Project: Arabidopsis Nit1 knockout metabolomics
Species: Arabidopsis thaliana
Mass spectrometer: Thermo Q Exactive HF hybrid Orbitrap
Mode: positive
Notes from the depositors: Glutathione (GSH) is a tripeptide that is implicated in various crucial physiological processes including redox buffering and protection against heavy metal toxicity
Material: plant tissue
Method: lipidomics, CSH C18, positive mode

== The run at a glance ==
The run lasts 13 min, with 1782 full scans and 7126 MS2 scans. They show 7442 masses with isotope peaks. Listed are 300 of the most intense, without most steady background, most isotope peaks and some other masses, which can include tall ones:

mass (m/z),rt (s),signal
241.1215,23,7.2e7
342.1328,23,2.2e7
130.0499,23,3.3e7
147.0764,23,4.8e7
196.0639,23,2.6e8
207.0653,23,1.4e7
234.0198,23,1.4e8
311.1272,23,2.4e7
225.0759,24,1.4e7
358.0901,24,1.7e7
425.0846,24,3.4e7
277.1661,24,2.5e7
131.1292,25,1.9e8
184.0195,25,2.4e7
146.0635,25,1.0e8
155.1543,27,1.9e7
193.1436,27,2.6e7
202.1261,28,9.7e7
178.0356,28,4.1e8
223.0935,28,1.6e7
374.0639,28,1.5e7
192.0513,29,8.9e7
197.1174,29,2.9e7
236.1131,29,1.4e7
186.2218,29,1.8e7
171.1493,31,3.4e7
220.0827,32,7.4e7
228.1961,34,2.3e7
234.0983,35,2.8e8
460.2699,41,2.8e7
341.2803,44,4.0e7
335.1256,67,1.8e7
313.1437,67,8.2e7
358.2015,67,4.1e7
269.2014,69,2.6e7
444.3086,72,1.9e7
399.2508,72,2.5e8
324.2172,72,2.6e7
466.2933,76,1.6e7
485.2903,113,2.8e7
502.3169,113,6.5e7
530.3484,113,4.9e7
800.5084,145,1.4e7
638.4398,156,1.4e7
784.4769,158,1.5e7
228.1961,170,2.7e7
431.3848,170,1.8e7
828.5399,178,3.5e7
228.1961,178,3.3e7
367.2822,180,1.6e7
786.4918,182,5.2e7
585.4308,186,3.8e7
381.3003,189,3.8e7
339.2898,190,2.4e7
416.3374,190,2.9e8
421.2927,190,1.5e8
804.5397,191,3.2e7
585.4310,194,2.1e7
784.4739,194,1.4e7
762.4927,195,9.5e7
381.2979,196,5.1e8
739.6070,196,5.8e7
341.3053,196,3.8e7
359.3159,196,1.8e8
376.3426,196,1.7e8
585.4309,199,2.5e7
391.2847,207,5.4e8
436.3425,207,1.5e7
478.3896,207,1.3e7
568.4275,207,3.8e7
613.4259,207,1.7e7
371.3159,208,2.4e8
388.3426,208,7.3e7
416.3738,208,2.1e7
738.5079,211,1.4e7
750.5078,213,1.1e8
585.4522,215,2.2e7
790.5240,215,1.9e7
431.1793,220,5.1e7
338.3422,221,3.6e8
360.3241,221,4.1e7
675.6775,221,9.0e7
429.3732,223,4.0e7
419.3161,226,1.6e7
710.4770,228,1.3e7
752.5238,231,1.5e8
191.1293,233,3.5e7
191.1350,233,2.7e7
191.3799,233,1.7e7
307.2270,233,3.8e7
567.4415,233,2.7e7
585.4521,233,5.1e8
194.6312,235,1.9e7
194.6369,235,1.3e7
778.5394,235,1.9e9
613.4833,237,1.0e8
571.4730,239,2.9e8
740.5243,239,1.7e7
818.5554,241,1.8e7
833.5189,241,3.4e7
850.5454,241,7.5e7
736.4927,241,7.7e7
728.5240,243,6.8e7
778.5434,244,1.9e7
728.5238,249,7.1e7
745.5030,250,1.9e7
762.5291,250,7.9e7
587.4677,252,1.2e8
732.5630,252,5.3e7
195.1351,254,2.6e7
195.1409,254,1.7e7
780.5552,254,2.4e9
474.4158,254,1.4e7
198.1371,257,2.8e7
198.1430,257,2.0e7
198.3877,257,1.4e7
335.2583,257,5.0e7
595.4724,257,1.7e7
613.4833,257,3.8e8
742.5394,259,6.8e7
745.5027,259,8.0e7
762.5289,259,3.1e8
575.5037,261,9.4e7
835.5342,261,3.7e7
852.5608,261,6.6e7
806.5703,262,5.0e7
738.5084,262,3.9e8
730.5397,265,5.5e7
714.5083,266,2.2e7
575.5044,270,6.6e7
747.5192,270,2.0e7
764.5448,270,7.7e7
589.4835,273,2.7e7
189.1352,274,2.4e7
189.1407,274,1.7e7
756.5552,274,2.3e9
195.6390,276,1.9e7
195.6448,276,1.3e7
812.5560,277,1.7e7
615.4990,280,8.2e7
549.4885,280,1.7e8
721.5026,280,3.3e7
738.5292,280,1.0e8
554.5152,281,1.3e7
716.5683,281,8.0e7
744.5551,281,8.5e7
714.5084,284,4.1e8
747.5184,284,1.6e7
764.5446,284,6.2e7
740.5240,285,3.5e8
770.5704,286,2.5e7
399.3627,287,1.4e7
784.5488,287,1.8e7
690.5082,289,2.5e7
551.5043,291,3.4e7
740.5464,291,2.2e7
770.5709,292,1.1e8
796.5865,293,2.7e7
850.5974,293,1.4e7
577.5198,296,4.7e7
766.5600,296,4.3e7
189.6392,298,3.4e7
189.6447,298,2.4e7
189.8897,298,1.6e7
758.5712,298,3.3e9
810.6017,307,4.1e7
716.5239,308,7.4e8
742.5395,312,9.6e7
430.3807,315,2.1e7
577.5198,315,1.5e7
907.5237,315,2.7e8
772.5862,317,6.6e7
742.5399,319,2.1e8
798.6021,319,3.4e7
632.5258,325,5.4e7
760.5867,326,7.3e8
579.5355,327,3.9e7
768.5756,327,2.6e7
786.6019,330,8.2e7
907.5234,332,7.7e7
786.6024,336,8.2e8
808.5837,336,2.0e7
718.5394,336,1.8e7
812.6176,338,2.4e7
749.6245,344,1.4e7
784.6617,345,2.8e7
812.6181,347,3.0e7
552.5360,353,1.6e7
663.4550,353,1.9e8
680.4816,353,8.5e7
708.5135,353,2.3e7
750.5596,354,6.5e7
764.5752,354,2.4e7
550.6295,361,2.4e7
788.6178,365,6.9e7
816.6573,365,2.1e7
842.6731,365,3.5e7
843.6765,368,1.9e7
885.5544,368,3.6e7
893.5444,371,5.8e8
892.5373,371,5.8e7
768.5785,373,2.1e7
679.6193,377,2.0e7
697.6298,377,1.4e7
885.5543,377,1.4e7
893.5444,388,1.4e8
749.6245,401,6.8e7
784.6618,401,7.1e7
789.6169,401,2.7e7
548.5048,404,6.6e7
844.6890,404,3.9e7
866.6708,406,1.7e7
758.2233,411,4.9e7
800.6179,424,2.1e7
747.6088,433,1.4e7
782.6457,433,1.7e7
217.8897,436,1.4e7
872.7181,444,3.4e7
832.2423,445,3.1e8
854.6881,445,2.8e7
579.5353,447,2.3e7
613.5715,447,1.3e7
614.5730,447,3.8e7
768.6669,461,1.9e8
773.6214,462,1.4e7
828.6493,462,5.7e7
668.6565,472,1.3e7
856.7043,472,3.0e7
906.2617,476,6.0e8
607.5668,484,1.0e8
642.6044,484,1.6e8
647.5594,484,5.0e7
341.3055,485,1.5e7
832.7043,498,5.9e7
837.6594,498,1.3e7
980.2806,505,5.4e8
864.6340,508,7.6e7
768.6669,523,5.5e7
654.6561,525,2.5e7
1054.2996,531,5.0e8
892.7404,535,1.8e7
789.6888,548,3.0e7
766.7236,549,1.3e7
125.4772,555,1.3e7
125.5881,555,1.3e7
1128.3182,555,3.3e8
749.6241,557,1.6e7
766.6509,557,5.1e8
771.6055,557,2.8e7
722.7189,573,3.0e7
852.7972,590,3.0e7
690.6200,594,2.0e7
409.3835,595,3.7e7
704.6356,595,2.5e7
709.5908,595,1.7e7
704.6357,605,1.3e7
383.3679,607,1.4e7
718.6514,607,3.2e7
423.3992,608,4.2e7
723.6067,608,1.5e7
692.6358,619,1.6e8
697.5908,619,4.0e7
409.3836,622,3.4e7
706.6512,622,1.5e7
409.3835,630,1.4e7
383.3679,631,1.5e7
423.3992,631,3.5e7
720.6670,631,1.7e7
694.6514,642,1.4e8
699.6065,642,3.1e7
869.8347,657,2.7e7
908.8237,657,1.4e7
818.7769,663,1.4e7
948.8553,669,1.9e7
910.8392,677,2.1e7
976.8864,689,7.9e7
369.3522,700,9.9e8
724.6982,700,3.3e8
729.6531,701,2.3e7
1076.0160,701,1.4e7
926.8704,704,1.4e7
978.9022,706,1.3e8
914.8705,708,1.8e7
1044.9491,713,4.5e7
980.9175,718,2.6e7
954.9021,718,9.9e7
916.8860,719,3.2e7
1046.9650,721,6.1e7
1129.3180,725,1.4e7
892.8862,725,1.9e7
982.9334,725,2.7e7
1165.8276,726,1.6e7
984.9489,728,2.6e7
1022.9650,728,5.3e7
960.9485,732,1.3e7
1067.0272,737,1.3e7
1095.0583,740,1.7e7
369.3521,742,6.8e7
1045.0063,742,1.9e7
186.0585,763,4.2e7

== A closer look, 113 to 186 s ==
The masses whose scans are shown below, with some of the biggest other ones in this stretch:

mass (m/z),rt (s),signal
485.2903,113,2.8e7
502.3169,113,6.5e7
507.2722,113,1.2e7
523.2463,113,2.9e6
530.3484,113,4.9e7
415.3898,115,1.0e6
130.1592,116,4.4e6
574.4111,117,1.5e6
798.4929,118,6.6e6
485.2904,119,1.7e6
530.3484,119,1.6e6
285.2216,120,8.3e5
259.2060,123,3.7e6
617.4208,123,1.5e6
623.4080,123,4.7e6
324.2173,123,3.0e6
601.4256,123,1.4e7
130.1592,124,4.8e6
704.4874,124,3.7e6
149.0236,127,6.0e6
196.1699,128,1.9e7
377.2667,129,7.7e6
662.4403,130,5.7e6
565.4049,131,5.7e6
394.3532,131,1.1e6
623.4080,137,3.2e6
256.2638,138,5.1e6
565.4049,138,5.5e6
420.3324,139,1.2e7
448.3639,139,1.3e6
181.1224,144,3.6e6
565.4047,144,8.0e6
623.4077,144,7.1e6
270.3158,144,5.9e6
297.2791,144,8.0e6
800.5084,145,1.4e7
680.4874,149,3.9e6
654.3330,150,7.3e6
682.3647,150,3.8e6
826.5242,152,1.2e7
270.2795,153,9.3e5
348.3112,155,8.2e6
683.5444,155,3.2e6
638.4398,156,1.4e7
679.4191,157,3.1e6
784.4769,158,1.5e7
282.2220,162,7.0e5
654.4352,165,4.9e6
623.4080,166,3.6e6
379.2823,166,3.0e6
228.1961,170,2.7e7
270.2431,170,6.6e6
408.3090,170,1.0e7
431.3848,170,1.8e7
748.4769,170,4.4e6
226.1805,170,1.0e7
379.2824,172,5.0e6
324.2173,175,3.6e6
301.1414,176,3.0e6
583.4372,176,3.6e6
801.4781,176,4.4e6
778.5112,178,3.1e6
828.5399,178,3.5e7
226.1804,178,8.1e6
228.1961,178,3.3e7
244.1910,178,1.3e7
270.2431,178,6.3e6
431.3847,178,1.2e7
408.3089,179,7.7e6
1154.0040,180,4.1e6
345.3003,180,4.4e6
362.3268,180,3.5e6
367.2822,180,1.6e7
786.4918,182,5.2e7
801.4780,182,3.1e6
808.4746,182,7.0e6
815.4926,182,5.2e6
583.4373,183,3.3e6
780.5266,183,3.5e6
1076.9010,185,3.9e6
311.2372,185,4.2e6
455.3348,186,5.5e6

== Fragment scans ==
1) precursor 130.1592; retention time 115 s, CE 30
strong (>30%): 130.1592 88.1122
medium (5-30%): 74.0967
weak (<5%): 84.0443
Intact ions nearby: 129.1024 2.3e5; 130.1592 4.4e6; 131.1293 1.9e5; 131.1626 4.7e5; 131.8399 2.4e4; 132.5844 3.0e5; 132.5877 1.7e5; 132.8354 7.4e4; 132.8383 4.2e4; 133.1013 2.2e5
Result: Ion formula C8H20N+; adduct and structure open. (p = 1.00).
Assigned peaks:
74.0967: C4H12N+
88.1122: C5H14N+
130.1592: C8H20N+ (precursor)

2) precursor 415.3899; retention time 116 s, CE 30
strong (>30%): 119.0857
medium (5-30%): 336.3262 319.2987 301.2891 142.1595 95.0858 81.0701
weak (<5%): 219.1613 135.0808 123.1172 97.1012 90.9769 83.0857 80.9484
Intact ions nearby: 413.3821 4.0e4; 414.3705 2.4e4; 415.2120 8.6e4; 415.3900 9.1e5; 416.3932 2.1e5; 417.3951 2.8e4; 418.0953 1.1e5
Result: Formula C24H50N2O3 ([M+H]+), rings plus double bonds: 1. No structure assigned.
Assigned peaks:
81.0701: C6H9+
83.0857: C6H11+
95.0858: C7H11+
97.1012: C7H13+
119.0857: C9H11+
142.1595: C9H20N+
301.2891: C22H37+
336.3262: C22H42NO+

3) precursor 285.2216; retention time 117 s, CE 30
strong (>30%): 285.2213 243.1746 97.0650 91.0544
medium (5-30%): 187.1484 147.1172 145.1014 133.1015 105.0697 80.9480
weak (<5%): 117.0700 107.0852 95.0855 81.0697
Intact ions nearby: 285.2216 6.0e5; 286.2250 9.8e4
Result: Ion formula C20H29O+; adduct and structure open. (p = 0.99).
Assigned peaks:
91.0544: C7H7+
97.0650: C6H9O+
105.0697: C8H9+
133.1015: C10H13+
145.1014: C11H13+
147.1172: C11H15+
187.1484: C14H19+
243.1746: C17H23O+
285.2213: C20H29O+ (precursor)

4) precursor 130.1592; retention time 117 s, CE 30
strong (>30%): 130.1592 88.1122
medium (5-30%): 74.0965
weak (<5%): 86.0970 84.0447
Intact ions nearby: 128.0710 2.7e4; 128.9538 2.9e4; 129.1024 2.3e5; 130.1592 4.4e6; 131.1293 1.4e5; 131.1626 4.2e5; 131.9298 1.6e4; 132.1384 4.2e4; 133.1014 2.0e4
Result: Ion formula C8H20N+; adduct and structure open. (p = 1.00).
Assigned peaks:
74.0965: C4H12N+
88.1122: C5H14N+
130.1592: C8H20N+ (precursor)

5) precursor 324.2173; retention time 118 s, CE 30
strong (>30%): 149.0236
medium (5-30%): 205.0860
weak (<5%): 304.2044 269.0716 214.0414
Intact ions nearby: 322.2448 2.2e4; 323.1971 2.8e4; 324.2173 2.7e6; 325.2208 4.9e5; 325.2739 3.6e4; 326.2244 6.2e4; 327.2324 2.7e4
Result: Ion formula C18H30NO4+; adduct and structure open. (p = 0.98).
Assigned peaks:
149.0236: C8H5O3+

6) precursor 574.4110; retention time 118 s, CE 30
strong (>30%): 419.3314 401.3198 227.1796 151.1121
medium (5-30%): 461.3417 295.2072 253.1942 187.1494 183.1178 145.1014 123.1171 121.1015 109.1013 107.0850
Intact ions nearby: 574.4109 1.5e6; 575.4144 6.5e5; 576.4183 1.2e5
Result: C34H56NO6+; most likely C34H52O6 as [M+NH4]+. No structure assigned. (p = 0.90).
Assigned peaks:
107.0850: C8H11+
109.1013: C8H13+
121.1015: C9H13+
123.1171: C9H15+
145.1014: C11H13+
151.1121: C10H15O+
183.1178: C14H15+
227.1796: C17H23+
461.3417: C32H45O2+

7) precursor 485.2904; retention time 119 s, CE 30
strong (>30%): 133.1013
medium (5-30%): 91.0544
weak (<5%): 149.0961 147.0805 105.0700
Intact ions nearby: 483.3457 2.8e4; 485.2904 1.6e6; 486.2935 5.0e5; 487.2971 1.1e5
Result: C29H40O6, [M+H]+: CCCc1ccc(C2OC(C(O)CO)C3OC(c4ccc(CCC)cc4)OC(CCC)C3O2)cc1 or an isomer (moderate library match).
Assigned peaks:
91.0544: C7H7+
105.0700: C8H9+
133.1013: C10H13+
147.0805: C10H11O+
149.0961: C10H13O+

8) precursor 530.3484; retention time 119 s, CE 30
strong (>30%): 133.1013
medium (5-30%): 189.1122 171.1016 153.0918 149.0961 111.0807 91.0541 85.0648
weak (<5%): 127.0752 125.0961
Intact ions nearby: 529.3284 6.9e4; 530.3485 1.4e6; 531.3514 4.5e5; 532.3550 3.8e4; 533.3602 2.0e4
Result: Ion formula C31H48NO6+; adduct and structure open. (p = 0.97).
Assigned peaks:
85.0648: C5H9O+
91.0541: C7H7+
111.0807: C7H11O+
127.0752: C7H11O2+
133.1013: C10H13+
149.0961: C10H13O+
153.0918: C9H13O2+
171.1016: C9H15O3+
189.1122: C9H17O4+

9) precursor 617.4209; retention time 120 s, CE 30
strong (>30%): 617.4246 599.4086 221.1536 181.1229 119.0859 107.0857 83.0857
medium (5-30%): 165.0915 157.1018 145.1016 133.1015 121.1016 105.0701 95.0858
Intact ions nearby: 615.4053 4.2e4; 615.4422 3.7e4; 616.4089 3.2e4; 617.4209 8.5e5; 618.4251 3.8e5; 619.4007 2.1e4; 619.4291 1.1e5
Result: C40H57O5+; most likely C40H56O5 as [M+H]+. No structure assigned. (p = 0.86).
Assigned peaks:
83.0857: C6H11+
95.0858: C7H11+
105.0701: C8H9+
107.0857: C8H11+
119.0859: C9H11+
121.1016: C9H13+
133.1015: C10H13+
145.1016: C11H13+
157.1018: C12H13+
165.0915: C10H13O2+
181.1229: C11H17O2+
221.1536: C14H21O2+
599.4086: C40H55O4+
617.4246: C40H57O5+ (precursor)

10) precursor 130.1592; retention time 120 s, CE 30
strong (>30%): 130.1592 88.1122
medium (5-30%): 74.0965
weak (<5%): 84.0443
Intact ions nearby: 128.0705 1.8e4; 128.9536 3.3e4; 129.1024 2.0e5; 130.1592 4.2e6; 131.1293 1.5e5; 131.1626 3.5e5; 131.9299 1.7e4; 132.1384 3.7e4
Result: Ion formula C8H20N+; adduct and structure open. (p = 1.00). Class: Organonitrogen compounds.
Assigned peaks:
74.0965: C4H12N+
88.1122: C5H14N+
130.1592: C8H20N+ (precursor)

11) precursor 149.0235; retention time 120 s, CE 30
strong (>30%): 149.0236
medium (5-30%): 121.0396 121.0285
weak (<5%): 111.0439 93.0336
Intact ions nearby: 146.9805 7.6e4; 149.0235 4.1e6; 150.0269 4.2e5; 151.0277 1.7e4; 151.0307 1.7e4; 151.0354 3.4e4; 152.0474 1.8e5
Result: Ion formula C8H5O3+; adduct and structure open. (p = 1.00).
Assigned peaks:
93.0336: C6H5O+
121.0285: C7H5O2+
149.0236: C8H5O3+ (precursor)

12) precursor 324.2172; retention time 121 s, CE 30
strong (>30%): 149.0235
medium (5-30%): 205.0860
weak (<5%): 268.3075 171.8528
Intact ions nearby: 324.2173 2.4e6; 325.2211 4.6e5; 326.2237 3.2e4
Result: Ion formula C18H30NO4+; adduct and structure open. (p = 0.92).
Assigned peaks:
149.0235: C8H5O3+
Ranked candidates for C18H26O4 [M+NH4]+:
Dipentyl phthalate, CCCCCOC(=O)c1ccccc1C(=O)OCCCCC 10%
other 90%

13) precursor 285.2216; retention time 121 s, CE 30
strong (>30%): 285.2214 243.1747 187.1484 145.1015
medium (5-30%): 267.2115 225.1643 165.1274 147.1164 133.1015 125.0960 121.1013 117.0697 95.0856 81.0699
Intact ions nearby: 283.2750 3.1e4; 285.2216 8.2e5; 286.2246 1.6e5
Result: Ion formula C20H29O+; adduct and structure open. (p = 0.99).
Assigned peaks:
81.0699: C6H9+
95.0856: C7H11+
117.0697: C9H9+
121.1013: C9H13+
125.0960: C8H13O+
133.1015: C10H13+
145.1015: C11H13+
147.1164: C11H15+
165.1274: C11H17O+
187.1484: C14H19+
225.1643: C17H21+
243.1747: C17H23O+
267.2115: C20H27+
285.2214: C20H29O+ (precursor)

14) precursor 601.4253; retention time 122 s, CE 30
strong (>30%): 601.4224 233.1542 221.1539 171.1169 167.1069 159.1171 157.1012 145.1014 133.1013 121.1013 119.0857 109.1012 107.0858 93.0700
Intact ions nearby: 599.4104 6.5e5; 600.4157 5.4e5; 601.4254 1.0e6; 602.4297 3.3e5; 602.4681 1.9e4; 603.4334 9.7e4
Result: [M+H]+ of C40H56O4. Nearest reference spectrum Nostoxanthin, C(C)(C=CC1=C(C)CC(O)C(O)C1(C)C)=CC=CC(C)=CC=CC=C(C)C=CC=C(C)C=CC1=C(C)CC(O)C(O)C1(C)C; the fit is partial, so an isomer is as likely.
Assigned peaks:
93.0700: C7H9+
107.0858: C8H11+
109.1012: C8H13+
119.0857: C9H11+
121.1013: C9H13+
133.1013: C10H13+
145.1014: C11H13+
157.1012: C12H13+
159.1171: C12H15+
171.1169: C13H15+
601.4224: C40H57O4+ (precursor)

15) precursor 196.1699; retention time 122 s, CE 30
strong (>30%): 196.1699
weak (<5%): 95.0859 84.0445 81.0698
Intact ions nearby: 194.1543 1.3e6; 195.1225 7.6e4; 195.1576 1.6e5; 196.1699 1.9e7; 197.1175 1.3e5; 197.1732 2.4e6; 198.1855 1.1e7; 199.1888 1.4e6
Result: Ion formula C12H22NO+; adduct and structure open. (p = 1.00).
Assigned peaks:
81.0698: C6H9+
84.0445: C4H6NO+
95.0859: C7H11+
196.1699: C12H22NO+ (precursor)

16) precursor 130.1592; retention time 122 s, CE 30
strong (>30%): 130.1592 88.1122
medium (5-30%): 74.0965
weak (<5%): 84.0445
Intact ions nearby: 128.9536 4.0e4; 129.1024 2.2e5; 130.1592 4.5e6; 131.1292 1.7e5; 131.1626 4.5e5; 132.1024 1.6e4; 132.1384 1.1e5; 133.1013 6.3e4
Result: Ion formula C8H20N+; adduct and structure open. (p = 1.00).
Assigned peaks:
74.0965: C4H12N+
88.1122: C5H14N+
130.1592: C8H20N+ (precursor)

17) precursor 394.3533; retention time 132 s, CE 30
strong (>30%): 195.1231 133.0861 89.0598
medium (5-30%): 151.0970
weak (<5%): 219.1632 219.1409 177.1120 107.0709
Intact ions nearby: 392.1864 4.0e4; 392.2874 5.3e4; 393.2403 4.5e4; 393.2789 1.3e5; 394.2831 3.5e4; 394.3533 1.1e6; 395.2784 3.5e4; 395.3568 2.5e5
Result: C21H48NO5+; most likely C21H44O5 as [M+NH4]+. No structure assigned. (p = 0.98).
Assigned peaks:
107.0709: C4H11O3+
151.0970: C6H15O4+
195.1231: C8H19O5+
Ranked candidates for C21H44O5 [M+NH4]+:
2-[2-[2-(2-tridecoxyethoxy)ethoxy]ethoxy]ethanol, CCCCCCCCCCCCCOCCOCCOCCOCCO 13%
2-[2-[2-(2-tridecan-7-yloxyethoxy)ethoxy]ethoxy]ethanol, CCCCCCC(CCCCCC)OCCOCCOCCOCCO 6%
CCCCCCCCCCCC(C)OCCOCCOCCOCCO (in silico) 4%
other 77%

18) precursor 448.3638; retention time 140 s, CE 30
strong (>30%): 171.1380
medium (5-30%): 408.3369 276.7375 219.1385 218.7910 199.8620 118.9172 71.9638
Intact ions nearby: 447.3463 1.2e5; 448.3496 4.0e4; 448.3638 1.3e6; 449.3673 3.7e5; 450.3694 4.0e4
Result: Tentative composition C24H50NO6+. (p = 0.82).
Assigned peaks:
171.1380: C10H19O2+
219.1385: C14H19O2+
Ranked candidates for C24H46O6 [M+NH4]+:
Sorbitan stearate, CCCCCCCCCCCCCCCCCC(=O)OCC(O)C1OCC(O)C1O 15%
other 85%

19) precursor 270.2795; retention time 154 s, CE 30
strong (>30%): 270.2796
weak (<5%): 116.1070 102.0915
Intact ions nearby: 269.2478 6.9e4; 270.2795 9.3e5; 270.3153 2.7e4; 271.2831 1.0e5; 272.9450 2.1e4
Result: Ion formula C17H36NO+; adduct and structure open. (p = 0.99).
Assigned peaks:
102.0915: C5H12NO+
116.1070: C6H14NO+
270.2796: C17H36NO+ (precursor)
Ranked candidates for C17H35NO [M+H]+:
Capsi-amide, CC(=O)NCCCCCCCCCCCCC(C)C 10%
N-dodecylpentanamide, CCCCCCCCCCCCNC(=O)CCCC 9%
other 81%

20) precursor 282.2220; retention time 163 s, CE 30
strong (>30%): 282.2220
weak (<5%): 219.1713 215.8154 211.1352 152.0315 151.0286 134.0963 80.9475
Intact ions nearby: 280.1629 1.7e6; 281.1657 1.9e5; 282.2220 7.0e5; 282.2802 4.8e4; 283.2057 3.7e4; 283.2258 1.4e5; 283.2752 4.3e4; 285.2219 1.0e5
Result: Ion formula C20H28N+; adduct and structure open. (p = 0.95).
Assigned peaks:
134.0963: C9H12N+
211.1352: C15H17N+•
282.2220: C20H28N+ (precursor)

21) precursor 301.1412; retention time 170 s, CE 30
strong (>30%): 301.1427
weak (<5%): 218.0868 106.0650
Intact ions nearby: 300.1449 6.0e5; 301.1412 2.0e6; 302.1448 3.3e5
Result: Ion formula C16H22NaO4+; adduct and structure open. Another ion of the same compound would help confirm this.

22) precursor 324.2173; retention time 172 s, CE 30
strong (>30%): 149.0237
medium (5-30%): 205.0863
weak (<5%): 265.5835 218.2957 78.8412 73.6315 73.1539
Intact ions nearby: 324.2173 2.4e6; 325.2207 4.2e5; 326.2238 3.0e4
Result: Likely Dipentyl phthalate, CCCCCOC(=O)c1ccccc1C(=O)OCCCCC or a close isomer (C18H26O4, [M+NH4]+). (p = 0.82).
Assigned peaks:
149.0237: C8H5O3+

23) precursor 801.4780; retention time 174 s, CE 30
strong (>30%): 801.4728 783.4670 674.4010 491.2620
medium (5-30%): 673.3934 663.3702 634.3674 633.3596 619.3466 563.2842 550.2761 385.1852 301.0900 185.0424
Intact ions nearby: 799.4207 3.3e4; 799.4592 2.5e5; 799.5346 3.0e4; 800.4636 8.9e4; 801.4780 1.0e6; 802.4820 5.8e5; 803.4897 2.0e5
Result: Neutral losses: H2O to 783.4670.

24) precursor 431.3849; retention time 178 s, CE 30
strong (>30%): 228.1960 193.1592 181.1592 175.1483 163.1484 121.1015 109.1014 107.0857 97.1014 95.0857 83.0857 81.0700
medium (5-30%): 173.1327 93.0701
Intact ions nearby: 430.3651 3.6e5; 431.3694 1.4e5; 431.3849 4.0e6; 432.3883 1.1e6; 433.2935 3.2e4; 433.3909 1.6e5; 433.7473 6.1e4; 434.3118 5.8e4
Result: Formula candidates: C24H51N2O4+, score 0.82. Under C24H51N2O4+: fragments: 228.1960 C13H26NO2+, 193.1592 C13H21O+, 181.1592 C12H21O+, 175.1483 C13H19+, 173.1327 C13H17+, 163.1484 C12H19+, 121.1015 C9H13+, 109.1014 C8H13+, 107.0857 C8H11+, 97.1014 C7H13+, 95.0857 C7H11+, 93.0701 C7H9+, 83.0857 C6H11+, 81.0700 C6H9+.

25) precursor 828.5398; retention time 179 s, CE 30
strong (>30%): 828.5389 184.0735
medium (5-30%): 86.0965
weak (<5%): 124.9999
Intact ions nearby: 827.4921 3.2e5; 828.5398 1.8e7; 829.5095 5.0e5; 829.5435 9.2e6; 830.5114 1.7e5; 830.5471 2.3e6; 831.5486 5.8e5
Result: Likely the lipid PC 36:5;O3 (C44H78NO11P, [M+H]+). (p = 0.79).
Assigned peaks:
86.0965: C5H12N+
184.0735: C5H15NO4P+
828.5389: C44H79NO11P+ (precursor)

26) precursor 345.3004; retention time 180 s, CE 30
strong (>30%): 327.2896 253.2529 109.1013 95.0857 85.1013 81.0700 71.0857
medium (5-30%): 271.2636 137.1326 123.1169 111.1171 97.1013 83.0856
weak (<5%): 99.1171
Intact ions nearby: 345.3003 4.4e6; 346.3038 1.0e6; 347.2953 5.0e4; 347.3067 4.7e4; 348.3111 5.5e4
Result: Likely the lipid MG 17:0 (C20H40O4, [M+H]+). (p = 0.76).
Assigned peaks:
71.0857: C5H11+
81.0700: C6H9+
83.0856: C6H11+
85.1013: C6H13+
95.0857: C7H11+
97.1013: C7H13+
109.1013: C8H13+
111.1171: C8H15+
123.1169: C9H15+
137.1326: C10H17+
253.2529: C17H33O+
271.2636: C17H35O2+
327.2896: C20H39O3+

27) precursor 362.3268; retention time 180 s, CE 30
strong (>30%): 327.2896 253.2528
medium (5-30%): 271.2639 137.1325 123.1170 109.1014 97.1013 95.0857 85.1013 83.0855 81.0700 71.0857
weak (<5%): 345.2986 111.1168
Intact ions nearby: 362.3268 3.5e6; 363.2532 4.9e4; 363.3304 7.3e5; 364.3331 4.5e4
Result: Elutes with scan 26, and the two masses fit one molecule, C20H40O4, as [M+H]+ there and [M+NH4]+ here. Likely the lipid MG 17:0 (C20H40O4, [M+NH4]+). (p = 0.79).
Assigned peaks:
71.0857: C5H11+
81.0700: C6H9+
83.0855: C6H11+
85.1013: C6H13+
95.0857: C7H11+
97.1013: C7H13+
109.1014: C8H13+
111.1168: C8H15+
123.1170: C9H15+
137.1325: C10H17+
253.2528: C17H33O+
271.2639: C17H35O2+
327.2896: C20H39O3+

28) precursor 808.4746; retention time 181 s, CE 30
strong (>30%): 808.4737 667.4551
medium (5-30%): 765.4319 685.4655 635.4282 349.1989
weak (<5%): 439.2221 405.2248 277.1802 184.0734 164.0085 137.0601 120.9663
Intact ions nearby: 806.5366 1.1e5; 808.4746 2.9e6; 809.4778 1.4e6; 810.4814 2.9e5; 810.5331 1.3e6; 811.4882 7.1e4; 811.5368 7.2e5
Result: Likely the lipid PE 36:5;O3 (C41H72NO11P, [M+Na]+). (p = 0.75).
Assigned peaks:
349.1989: C18H30NaO5+
667.4551: C39H64NaO7+
765.4319: C39H67NaO11P+
808.4737: C41H72NNaO11P+ (precursor)

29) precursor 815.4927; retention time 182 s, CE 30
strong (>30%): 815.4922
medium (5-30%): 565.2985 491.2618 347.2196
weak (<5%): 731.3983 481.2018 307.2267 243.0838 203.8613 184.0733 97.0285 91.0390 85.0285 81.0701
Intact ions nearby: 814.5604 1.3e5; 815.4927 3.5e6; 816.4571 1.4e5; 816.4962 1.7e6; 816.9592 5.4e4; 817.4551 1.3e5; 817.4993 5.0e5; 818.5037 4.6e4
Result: Tentative composition C44H72NaO12+. (p = 0.60).
Assigned peaks:
81.0701: C6H9+
85.0285: C4H5O2+
91.0390: C3H7O3+
97.0285: C5H5O2+
243.0838: C9H16NaO6+
307.2267: C19H31O3+
347.2196: C19H32NaO4+
491.2618: C25H40NaO8+
565.2985: C28H46NaO10+
731.3983: C38H60NaO12+
815.4922: C44H72NaO12+ (precursor)

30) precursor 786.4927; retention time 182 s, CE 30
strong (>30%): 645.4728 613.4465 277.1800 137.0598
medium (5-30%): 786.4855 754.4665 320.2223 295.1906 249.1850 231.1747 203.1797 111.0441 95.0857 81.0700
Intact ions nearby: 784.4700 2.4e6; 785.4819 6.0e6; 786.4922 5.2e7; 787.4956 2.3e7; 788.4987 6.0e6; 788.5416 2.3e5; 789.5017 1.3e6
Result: Appears at about the same time as scan 28, and together they fit one molecule, C41H72NO11P, as [M+Na]+ there and [M+H]+ here. Tentatively the lipid PE 36:5;O3 (C41H72NO11P, [M+H]+). Another ion of the same compound would help confirm this. (p = 0.69).
Assigned peaks:
81.0700: C6H9+
95.0857: C7H11+
111.0441: C6H7O2+
137.0598: C8H9O2+
203.1797: C15H23+
231.1747: C16H23O+
249.1850: C16H25O2+
277.1800: C17H25O3+
295.1906: C17H27O4+
320.2223: C19H30NO3+
645.4728: C39H65O7+
754.4665: C40H69NO10P+
786.4855: C41H73NO11P+ (precursor)

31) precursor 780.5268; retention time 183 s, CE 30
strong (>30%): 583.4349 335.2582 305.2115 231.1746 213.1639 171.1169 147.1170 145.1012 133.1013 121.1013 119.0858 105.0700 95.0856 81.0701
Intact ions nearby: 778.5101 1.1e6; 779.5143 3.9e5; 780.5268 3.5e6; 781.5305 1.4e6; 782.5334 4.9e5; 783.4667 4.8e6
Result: Tentative composition C43H74NO11+. (p = 0.59).
Assigned peaks:
81.0701: C6H9+
95.0856: C7H11+
105.0700: C8H9+
119.0858: C9H11+
121.1013: C9H13+
133.1013: C10H13+
145.1012: C11H13+
147.1170: C11H15+
171.1169: C13H15+
213.1639: C16H21+
231.1746: C16H23O+
305.2115: C19H29O3+
335.2582: C21H35O3+
583.4349: C37H59O5+

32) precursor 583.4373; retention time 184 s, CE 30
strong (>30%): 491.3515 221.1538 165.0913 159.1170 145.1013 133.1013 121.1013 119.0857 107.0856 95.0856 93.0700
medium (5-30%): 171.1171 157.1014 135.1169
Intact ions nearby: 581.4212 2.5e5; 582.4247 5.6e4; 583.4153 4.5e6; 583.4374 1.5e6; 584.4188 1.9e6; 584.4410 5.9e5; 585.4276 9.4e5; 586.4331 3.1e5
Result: Formula candidates: C37H59O5+, score 0.76. Under C37H59O5+: assigned product ions: 221.1538 C14H21O2+, 171.1171 C13H15+, 165.0913 C10H13O2+, 159.1170 C12H15+, 157.1014 C12H13+, 145.1013 C11H13+, 135.1169 C10H15+, 133.1013 C10H13+, 121.1013 C9H13+, 119.0857 C9H11+, 107.0856 C8H11+, 95.0856 C7H11+, 93.0700 C7H9+. The spectrum may be mixed.

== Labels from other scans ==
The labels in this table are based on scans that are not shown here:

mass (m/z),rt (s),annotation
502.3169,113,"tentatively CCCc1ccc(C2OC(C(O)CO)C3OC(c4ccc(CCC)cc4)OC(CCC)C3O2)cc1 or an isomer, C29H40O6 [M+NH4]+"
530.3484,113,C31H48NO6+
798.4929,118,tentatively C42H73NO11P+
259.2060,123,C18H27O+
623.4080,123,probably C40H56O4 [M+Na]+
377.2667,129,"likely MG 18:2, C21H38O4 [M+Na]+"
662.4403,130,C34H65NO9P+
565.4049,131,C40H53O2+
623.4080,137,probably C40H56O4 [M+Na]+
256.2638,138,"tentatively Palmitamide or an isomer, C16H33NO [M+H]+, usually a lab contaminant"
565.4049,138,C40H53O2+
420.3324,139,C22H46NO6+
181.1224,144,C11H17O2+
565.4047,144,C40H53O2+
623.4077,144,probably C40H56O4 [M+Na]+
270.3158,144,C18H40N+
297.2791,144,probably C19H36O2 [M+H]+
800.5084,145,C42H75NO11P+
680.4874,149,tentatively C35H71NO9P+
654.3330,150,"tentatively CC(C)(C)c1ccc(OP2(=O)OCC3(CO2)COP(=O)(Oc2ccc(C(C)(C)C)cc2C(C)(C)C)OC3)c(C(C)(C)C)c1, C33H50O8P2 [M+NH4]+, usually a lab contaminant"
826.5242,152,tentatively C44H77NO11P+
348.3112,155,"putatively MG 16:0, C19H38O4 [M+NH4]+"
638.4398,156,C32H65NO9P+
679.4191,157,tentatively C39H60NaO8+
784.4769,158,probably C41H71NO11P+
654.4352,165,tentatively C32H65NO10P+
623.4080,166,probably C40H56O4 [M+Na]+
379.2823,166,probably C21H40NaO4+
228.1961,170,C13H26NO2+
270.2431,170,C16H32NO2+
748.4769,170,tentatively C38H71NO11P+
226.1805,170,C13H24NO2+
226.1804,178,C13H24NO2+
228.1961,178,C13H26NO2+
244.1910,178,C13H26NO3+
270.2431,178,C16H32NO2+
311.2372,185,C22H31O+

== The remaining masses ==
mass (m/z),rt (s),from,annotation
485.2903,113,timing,probably [M+H]+ of the molecule that gives 502.3169 (C29H40O6)
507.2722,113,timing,probably [M+Na]+ of the molecule that gives 502.3169 (C29H40O6)
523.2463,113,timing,probably [M+K]+ of the molecule that gives 502.3169 (C29H40O6)
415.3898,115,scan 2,probably C24H50N2O3 [M+H]+
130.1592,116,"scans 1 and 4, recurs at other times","C8H20N+ (perhaps background, or a peak's tail)"
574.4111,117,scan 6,probably C34H52O6 [M+NH4]+
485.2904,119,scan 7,"tentatively CCCc1ccc(C2OC(C(O)CO)C3OC(c4ccc(CCC)cc4)OC(CCC)C3O2)cc1 or an isomer, C29H40O6 [M+H]+"
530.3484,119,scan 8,C31H48NO6+
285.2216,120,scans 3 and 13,C20H29O+
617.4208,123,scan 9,probably C40H56O5 [M+H]+
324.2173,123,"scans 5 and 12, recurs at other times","C18H30NO4+ (perhaps background, or a peak's tail)"
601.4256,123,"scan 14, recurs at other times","tentatively Nostoxanthin or an isomer, C40H56O4 [M+H]+ (perhaps background, or a peak's tail)"
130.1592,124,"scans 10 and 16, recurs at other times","C8H20N+ (perhaps background, or a peak's tail)"
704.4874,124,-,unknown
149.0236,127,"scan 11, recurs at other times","C8H5O3+ (perhaps background, or a peak's tail)"
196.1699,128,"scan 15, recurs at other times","C12H22NO+ (perhaps background, or a peak's tail)"
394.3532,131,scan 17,probably C21H44O5 [M+NH4]+
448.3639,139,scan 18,tentatively C24H50NO6+
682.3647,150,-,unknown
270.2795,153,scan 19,C17H36NO+
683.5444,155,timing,probably [2M+Na]+ of the molecule that gives 348.3112 (putatively MG 16:0)
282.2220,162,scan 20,C20H28N+
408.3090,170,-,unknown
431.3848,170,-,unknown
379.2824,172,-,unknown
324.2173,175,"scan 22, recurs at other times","likely Dipentyl phthalate or an isomer, C18H26O4 [M+NH4]+, usually a lab contaminant (perhaps background, or a peak's tail)"
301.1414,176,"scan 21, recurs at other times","probably C16H22NaO4+ (perhaps background, or a peak's tail)"
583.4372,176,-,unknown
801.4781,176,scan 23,unknown
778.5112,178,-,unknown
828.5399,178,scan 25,"likely PC 36:5;O3, C44H78NO11P [M+H]+"
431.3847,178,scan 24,unknown
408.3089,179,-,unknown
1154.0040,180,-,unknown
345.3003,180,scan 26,"likely MG 17:0, C20H40O4 [M+H]+"
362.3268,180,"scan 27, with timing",probably [M+NH4]+ of the molecule that gives 345.3003 (likely MG 17:0)
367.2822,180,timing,probably [M+Na]+ of the molecule that gives 345.3003 (likely MG 17:0)
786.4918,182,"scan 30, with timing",probably [M+H]+ of the molecule that gives 808.4746 (likely PE 36:5;O3)
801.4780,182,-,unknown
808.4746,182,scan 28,"likely PE 36:5;O3, C41H72NO11P [M+Na]+"
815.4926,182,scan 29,tentatively C44H72NaO12+
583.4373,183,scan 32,unknown
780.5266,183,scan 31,tentatively C43H74NO11+
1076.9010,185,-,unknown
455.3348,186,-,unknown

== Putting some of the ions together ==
- At 113 s, 4 masses probably come from one molecule, tentatively CCCc1ccc(C2OC(C(O)CO)C3OC(c4ccc(CCC)cc4)OC(CCC)C3O2)cc1 or an isomer (C29H40O6): 502.3169 [M+NH4]+, 485.2903 [M+H]+, 507.2722 [M+Na]+ and 523.2463 [M+K]+.
- At 155 s, 2 masses probably come from one molecule, putatively MG 16:0 (C19H38O4): 348.3112 [M+NH4]+ and 683.5444 [2M+Na]+.
- At 180 s, 3 masses probably come from one molecule, likely MG 17:0 (C20H40O4): 345.3003 [M+H]+, 367.2822 [M+Na]+ and 362.3268 [M+NH4]+.
- At 182 s, 2 masses probably come from one molecule, likely PE 36:5;O3 (C41H72NO11P): 808.4746 [M+Na]+ and 786.4918 [M+H]+.